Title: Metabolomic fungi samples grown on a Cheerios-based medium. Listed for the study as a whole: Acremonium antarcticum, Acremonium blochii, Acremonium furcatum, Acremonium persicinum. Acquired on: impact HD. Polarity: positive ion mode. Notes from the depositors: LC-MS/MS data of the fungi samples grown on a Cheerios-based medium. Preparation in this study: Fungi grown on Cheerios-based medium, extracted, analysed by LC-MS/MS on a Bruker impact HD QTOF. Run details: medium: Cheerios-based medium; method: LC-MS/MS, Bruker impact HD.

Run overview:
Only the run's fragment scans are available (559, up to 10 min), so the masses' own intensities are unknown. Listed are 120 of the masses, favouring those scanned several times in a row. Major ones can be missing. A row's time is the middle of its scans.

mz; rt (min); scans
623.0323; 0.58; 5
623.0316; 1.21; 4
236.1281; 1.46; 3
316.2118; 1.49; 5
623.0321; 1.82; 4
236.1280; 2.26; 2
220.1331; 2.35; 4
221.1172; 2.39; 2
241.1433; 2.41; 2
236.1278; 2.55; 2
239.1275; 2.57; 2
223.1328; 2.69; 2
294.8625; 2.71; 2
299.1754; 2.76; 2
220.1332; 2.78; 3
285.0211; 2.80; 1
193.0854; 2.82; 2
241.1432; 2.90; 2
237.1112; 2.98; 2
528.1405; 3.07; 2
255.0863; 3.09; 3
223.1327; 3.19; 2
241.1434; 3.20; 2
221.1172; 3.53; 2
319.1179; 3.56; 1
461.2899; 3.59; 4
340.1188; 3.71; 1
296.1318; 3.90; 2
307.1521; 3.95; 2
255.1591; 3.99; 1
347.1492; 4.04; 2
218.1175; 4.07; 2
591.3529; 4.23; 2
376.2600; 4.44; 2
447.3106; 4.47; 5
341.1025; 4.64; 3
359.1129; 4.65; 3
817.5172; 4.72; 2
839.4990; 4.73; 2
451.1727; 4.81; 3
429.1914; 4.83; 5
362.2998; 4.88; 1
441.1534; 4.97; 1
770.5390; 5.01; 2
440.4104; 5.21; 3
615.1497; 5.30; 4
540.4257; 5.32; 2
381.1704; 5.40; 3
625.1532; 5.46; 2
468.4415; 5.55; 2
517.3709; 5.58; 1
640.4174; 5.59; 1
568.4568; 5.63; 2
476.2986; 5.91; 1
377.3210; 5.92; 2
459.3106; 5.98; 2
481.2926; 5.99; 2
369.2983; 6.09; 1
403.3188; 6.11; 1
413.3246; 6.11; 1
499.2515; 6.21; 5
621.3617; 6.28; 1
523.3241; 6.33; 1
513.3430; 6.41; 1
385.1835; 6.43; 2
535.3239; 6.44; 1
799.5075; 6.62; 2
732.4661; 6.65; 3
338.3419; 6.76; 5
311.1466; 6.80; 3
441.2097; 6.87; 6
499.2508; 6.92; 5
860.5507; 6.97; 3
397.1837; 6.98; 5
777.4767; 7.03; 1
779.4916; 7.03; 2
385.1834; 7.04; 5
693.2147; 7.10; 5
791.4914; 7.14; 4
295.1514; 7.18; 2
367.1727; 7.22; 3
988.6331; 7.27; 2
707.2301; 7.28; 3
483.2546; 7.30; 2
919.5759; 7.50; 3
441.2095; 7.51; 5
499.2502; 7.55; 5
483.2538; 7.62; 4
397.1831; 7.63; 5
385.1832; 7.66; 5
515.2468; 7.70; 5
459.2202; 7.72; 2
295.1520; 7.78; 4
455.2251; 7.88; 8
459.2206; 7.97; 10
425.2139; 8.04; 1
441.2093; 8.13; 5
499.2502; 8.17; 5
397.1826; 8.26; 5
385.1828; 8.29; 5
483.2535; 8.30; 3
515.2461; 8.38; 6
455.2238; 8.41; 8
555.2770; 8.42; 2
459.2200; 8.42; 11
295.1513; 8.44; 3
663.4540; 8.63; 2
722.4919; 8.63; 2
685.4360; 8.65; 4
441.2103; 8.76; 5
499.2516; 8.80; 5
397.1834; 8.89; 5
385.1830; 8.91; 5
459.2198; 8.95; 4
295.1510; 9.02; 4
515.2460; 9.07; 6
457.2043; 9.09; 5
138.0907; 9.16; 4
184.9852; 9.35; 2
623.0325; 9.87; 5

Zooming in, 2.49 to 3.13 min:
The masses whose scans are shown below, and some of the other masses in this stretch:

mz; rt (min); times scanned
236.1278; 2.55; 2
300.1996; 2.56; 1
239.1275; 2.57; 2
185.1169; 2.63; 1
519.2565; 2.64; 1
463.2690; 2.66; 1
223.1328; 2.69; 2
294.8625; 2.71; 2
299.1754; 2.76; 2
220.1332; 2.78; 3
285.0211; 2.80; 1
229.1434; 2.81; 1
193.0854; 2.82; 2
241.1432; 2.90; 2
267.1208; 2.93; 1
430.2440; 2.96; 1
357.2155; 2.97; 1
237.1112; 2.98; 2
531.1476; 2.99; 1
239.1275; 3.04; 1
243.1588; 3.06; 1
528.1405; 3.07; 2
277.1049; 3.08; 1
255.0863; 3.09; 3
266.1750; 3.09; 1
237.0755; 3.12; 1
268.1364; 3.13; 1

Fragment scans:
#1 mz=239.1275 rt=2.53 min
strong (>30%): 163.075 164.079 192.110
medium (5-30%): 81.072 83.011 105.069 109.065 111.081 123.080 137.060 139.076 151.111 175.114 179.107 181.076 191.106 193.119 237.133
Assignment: C13H19O4+; most likely C13H18O4 as [M+H]+. No structure assigned. Much of the strong signal is not assigned to this ion.

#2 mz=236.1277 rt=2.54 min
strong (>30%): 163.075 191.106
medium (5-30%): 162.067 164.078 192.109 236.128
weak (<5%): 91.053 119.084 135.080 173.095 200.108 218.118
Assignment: The ion is C13H18NO3+. (p = 1.00).
Peak formulas, by exact mass: m/z 163.075 C10H11O2+; m/z 191.106 C12H15O2+; m/z 236.128 precursor

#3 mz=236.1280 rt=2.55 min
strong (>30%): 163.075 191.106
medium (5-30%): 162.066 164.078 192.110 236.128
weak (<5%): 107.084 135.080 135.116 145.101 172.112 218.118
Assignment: The ion is C13H18NO3+. (p = 1.00).
Peak formulas, by exact mass: m/z 135.080 C9H11O+; m/z 163.075 C10H11O2+; m/z 191.106 C12H15O2+; m/z 236.128 precursor

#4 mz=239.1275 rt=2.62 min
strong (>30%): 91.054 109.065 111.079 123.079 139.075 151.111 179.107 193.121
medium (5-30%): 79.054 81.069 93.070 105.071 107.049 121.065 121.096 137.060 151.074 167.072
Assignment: The ion is C13H19O4+. (p = 0.99).
Peak formulas, by exact mass: m/z 79.054 C6H7+; m/z 81.069 C6H9+; m/z 91.054 C7H7+; m/z 93.070 C7H9+; m/z 105.071 C8H9+; m/z 107.049 C7H7O+; m/z 109.065 C7H9O+; m/z 111.079 C7H11O+; m/z 121.065 C8H9O+; m/z 139.075 C8H11O2+; m/z 151.074 C9H11O2+; m/z 151.111 C10H15O+; m/z 179.107 C11H15O2+; m/z 193.121 C12H17O2+

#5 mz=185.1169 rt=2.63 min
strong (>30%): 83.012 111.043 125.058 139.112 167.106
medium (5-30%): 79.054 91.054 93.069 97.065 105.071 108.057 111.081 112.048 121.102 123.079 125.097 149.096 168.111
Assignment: The ion is C10H17O3+. (p = 1.00).
Peak formulas, by exact mass: m/z 79.054 C6H7+; m/z 83.012 C4H3O2+; m/z 91.054 C7H7+; m/z 93.069 C7H9+; m/z 97.065 C6H9O+; m/z 105.071 C8H9+; m/z 111.043 C6H7O2+; m/z 111.081 C7H11O+; m/z 121.102 C9H13+; m/z 125.058 C7H9O2+; m/z 125.097 C8H13O+; m/z 139.112 C9H15O+; m/z 149.096 C10H13O+; m/z 167.106 C10H15O2+

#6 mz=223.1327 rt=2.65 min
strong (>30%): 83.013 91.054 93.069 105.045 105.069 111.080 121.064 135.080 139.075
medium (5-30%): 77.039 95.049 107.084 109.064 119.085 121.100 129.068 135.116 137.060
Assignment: The ion is C13H19O3+. (p = 0.99).
Peak formulas, by exact mass: m/z 77.039 C6H5+; m/z 83.013 C4H3O2+; m/z 91.054 C7H7+; m/z 93.069 C7H9+; m/z 95.049 C6H7O+; m/z 105.069 C8H9+; m/z 107.084 C8H11+; m/z 109.064 C7H9O+; m/z 111.080 C7H11O+; m/z 119.085 C9H11+; m/z 121.064 C8H9O+; m/z 121.100 C9H13+; m/z 135.080 C9H11O+; m/z 135.116 C10H15+; m/z 139.075 C8H11O2+

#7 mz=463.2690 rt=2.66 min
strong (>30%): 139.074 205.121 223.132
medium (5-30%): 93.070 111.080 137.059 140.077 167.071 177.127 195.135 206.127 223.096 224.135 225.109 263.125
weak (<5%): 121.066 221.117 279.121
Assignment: Best ion formula, uncertain: C26H39O7+. (p = 0.59).
Peak formulas, by exact mass: m/z 93.070 C7H9+; m/z 111.080 C7H11O+; m/z 121.066 C8H9O+; m/z 139.074 C8H11O2+; m/z 167.071 C9H11O3+; m/z 177.127 C12H17O+; m/z 205.121 C13H17O2+; m/z 221.117 C13H17O3+; m/z 223.096 C12H15O4+; m/z 223.132 C13H19O3+; m/z 263.125 C15H19O4+; m/z 279.121 C15H19O5+

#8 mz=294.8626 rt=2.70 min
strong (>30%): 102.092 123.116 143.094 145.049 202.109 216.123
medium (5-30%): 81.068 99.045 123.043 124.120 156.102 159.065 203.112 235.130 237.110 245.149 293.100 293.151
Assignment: No formula scored well. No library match.

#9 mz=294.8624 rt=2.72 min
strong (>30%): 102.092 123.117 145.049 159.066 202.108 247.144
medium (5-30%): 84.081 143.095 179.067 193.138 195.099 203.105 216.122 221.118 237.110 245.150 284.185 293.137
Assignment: Fragments with one fitting formula: 84.081 C5H10N+. No formula scored well. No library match.

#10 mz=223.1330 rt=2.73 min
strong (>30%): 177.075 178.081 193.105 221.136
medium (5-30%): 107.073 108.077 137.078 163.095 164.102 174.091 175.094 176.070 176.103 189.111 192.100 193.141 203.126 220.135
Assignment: The ion is C13H19O3+. A better scan would help confirm this. Much of the strong signal is not assigned to this ion.

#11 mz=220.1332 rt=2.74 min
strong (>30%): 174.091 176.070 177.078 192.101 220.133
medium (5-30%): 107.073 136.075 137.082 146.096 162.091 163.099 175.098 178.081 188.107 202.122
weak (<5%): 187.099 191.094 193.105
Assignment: C13H18NO2+; most likely C13H17NO2 as [M+H]+. No structure assigned. (p = 0.93).
Peak formulas, by exact mass: m/z 136.075 C8H10NO+; m/z 146.096 C10H12N+; m/z 162.091 C10H12NO+; m/z 174.091 C11H12NO+; m/z 176.070 C10H10NO2+; m/z 188.107 C12H14NO+; m/z 192.101 C11H14NO2+; m/z 202.122 C13H16NO+; m/z 220.133 precursor

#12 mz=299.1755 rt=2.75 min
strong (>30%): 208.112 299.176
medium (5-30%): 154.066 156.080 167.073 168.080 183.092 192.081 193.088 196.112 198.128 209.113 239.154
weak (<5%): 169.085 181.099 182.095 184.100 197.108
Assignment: Neutral formula C18H22N2O2 ([M+H]+); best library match Roquefortine A, SMILES c12cccc3[nH]cc(c13)CC1C2C(OC(C)=O)C(C)CN1C.
Peak formulas, by exact mass: m/z 154.066 C11H8N+; m/z 156.080 C11H10N+; m/z 168.080 C12H10N+; m/z 181.099 C14H13+; m/z 182.095 C13H12N+; m/z 183.092 C12H11N2+; m/z 196.112 C14H14N+; m/z 197.108 C13H13N2+; m/z 198.128 C14H16N+; m/z 208.112 C15H14N+; m/z 239.154 C16H19N2+; m/z 299.176 precursor

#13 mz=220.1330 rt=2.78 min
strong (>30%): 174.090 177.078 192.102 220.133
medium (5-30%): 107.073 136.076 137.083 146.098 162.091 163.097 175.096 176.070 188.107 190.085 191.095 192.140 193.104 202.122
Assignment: C13H18NO2+; most likely C13H17NO2 as [M+H]+. No structure assigned. (p = 0.93).
Peak formulas, by exact mass: m/z 136.076 C8H10NO+; m/z 162.091 C10H12NO+; m/z 174.090 C11H12NO+; m/z 176.070 C10H10NO2+; m/z 188.107 C12H14NO+; m/z 190.085 C11H12NO2+; m/z 192.102 C11H14NO2+; m/z 202.122 C13H16NO+; m/z 220.133 precursor

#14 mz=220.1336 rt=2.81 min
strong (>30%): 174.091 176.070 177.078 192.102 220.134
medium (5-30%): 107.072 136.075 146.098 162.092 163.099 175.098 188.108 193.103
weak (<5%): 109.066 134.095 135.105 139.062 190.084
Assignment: C13H18NO2+; most likely C13H17NO2 as [M+H]+. No structure assigned. (p = 0.93).
Peak formulas, by exact mass: m/z 109.066 C7H9O+; m/z 134.095 C9H12N+; m/z 136.075 C8H10NO+; m/z 162.092 C10H12NO+; m/z 174.091 C11H12NO+; m/z 176.070 C10H10NO2+; m/z 190.084 C11H12NO2+; m/z 192.102 C11H14NO2+; m/z 220.134 precursor

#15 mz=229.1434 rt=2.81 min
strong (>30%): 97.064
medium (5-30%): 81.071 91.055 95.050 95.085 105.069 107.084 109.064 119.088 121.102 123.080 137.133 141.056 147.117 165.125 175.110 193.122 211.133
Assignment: The ion is C12H21O4+. (p = 1.00).
Peak formulas, by exact mass: m/z 81.071 C6H9+; m/z 91.055 C7H7+; m/z 95.085 C7H11+; m/z 97.064 C6H9O+; m/z 105.069 C8H9+; m/z 109.064 C7H9O+; m/z 121.102 C9H13+; m/z 137.133 C10H17+; m/z 147.117 C11H15+; m/z 175.110 C12H15O+; m/z 193.122 C12H17O2+; m/z 211.133 C12H19O3+

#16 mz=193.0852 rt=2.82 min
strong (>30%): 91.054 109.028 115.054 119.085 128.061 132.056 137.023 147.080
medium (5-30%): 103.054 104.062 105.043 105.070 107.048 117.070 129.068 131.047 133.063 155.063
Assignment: The ion is C11H13O3+. (p = 1.00).
Peak formulas, by exact mass: m/z 91.054 C7H7+; m/z 103.054 C8H7+; m/z 105.070 C8H9+; m/z 107.048 C7H7O+; m/z 109.028 C6H5O2+; m/z 115.054 C9H7+; m/z 117.070 C9H9+; m/z 119.085 C9H11+; m/z 129.068 C10H9+; m/z 137.023 C7H5O3+; m/z 147.080 C10H11O+

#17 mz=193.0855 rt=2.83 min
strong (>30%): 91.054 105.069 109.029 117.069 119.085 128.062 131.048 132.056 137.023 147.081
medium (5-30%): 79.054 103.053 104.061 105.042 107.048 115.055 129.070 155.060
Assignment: The ion is C11H13O3+. (p = 1.00).
Peak formulas, by exact mass: m/z 79.054 C6H7+; m/z 91.054 C7H7+; m/z 103.053 C8H7+; m/z 105.069 C8H9+; m/z 107.048 C7H7O+; m/z 109.029 C6H5O2+; m/z 115.055 C9H7+; m/z 117.069 C9H9+; m/z 119.085 C9H11+; m/z 129.070 C10H9+; m/z 131.048 C9H7O+; m/z 137.023 C7H5O3+; m/z 147.081 C10H11O+

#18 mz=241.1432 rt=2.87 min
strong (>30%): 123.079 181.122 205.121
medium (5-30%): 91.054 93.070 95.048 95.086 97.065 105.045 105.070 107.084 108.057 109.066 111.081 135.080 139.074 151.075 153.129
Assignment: C13H21O4+; most likely C13H20O4 as [M+H]+. No structure assigned. (p = 0.72).
Peak formulas, by exact mass: m/z 91.054 C7H7+; m/z 93.070 C7H9+; m/z 95.048 C6H7O+; m/z 95.086 C7H11+; m/z 97.065 C6H9O+; m/z 105.070 C8H9+; m/z 109.066 C7H9O+; m/z 111.081 C7H11O+; m/z 135.080 C9H11O+; m/z 139.074 C8H11O2+; m/z 151.075 C9H11O2+; m/z 181.122 C11H17O2+; m/z 205.121 C13H17O2+

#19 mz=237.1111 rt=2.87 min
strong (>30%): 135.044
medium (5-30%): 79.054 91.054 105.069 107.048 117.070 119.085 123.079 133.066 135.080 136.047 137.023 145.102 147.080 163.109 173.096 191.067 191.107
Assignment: C13H17O4+; most likely C13H16O4 as [M+H]+. No structure assigned. (p = 0.74).
Peak formulas, by exact mass: m/z 79.054 C6H7+; m/z 91.054 C7H7+; m/z 105.069 C8H9+; m/z 107.048 C7H7O+; m/z 117.070 C9H9+; m/z 119.085 C9H11+; m/z 133.066 C9H9O+; m/z 135.044 C8H7O2+; m/z 135.080 C9H11O+; m/z 137.023 C7H5O3+; m/z 147.080 C10H11O+; m/z 173.096 C12H13O+; m/z 191.107 C12H15O2+

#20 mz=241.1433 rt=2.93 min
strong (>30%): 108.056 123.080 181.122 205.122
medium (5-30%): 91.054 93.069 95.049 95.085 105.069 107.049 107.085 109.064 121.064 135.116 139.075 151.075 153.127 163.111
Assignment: C13H21O4+; most likely C13H20O4 as [M+H]+. No structure assigned. (p = 0.84).
Peak formulas, by exact mass: m/z 91.054 C7H7+; m/z 93.069 C7H9+; m/z 95.049 C6H7O+; m/z 95.085 C7H11+; m/z 105.069 C8H9+; m/z 107.049 C7H7O+; m/z 107.085 C8H11+; m/z 109.064 C7H9O+; m/z 121.064 C8H9O+; m/z 135.116 C10H15+; m/z 139.075 C8H11O2+; m/z 151.075 C9H11O2+; m/z 153.127 C10H17O+; m/z 163.111 C11H15O+; m/z 181.122 C11H17O2+; m/z 205.122 C13H17O2+

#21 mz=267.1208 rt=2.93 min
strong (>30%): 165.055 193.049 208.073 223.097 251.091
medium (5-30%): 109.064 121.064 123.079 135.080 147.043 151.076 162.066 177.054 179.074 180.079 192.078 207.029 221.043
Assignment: Best ion formula, uncertain: C12H20NaO5+. The call may need more than this one scan.

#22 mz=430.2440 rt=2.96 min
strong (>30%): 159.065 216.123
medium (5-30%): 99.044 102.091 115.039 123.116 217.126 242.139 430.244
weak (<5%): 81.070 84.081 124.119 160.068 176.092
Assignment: Likely COC(=O)CCC(=O)OCCN1C(C)(C)CC(OC(=O)CCC(=O)OC)CC1(C)C (C21H35NO8, [M+H]+). (p = 0.78).
Peak formulas, by exact mass: m/z 99.044 C5H7O2+; m/z 102.091 C5H12NO+; m/z 115.039 C5H7O3+; m/z 123.116 C9H15+; m/z 159.065 C7H11O4+; m/z 176.092 C7H14NO4+; m/z 216.123 C10H18NO4+; m/z 242.139 C12H20NO4+; m/z 430.244 precursor
Structure candidates for C21H35NO8 [M+H]+, most likely first: COC(=O)CCC(=O)OCCN1C(C)(C)CC(OC(=O)CCC(=O)OC)CC1(C)C: 0.78; none of these: 0.22

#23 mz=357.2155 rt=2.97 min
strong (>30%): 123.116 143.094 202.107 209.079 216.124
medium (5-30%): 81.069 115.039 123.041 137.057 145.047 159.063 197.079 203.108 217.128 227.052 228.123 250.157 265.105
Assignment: Probably not a sample metabolite as such: magnesium adduct ion, MgC17H34N2O2Cl+. (p = 0.51)

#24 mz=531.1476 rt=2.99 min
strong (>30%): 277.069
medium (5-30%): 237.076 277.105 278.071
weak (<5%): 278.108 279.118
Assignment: Best ion formula, uncertain: C24H28NaO12+. (p = 0.75).
Peak formulas, by exact mass: m/z 237.076 C12H13O5+

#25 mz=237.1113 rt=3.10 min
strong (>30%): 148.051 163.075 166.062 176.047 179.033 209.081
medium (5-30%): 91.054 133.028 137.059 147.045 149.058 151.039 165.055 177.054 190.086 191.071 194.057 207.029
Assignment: The ion is C13H17O4+. (p = 0.97).
Peak formulas, by exact mass: m/z 91.054 C7H7+; m/z 133.028 C8H5O2+; m/z 147.045 C9H7O2+; m/z 149.058 C9H9O2+; m/z 151.039 C8H7O3+; m/z 163.075 C10H11O2+; m/z 165.055 C9H9O3+; m/z 177.054 C10H9O3+; m/z 179.033 C9H7O4+; m/z 191.071 C11H11O3+

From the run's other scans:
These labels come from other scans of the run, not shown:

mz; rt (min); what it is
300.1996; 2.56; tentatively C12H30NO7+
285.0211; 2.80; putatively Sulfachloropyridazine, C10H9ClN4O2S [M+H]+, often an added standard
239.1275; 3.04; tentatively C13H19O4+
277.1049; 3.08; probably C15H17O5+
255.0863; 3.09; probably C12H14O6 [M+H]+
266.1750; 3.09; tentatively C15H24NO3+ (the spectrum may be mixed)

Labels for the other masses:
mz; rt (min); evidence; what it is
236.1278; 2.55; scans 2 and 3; C13H18NO3+
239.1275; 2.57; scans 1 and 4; probably C13H18O4 [M+H]+ (the spectrum may be mixed)
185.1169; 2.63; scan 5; C10H17O3+
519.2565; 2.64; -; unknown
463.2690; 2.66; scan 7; tentatively C26H39O7+
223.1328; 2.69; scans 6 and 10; C13H19O3+
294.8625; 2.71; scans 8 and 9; unknown
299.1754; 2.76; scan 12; putatively Roquefortine A, C18H22N2O2 [M+H]+
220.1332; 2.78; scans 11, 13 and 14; probably C13H17NO2 [M+H]+
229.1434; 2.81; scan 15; C12H21O4+
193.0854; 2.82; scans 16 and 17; C11H13O3+
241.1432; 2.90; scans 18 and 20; probably C13H20O4 [M+H]+
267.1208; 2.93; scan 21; tentatively C12H20NaO5+
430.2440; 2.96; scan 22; likely COC(=O)CCC(=O)OCCN1C(C)(C)CC(OC(=O)CCC(=O)OC)CC1(C)C, C21H35NO8 [M+H]+, usually a lab contaminant
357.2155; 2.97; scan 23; probably a magnesium adduct ion
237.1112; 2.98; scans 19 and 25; probably C13H16O4 [M+H]+
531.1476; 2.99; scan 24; tentatively C24H28NaO12+
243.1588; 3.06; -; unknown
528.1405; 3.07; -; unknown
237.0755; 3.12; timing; probably [M+H-H2O]+ of the molecule that gives 255.0863 (C12H14O6)
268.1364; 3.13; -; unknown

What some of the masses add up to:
- At 3.09 min, 2 masses probably come from one molecule, C12H14O6: 255.0863 [M+H]+ and 237.0755 [M+H-H2O]+.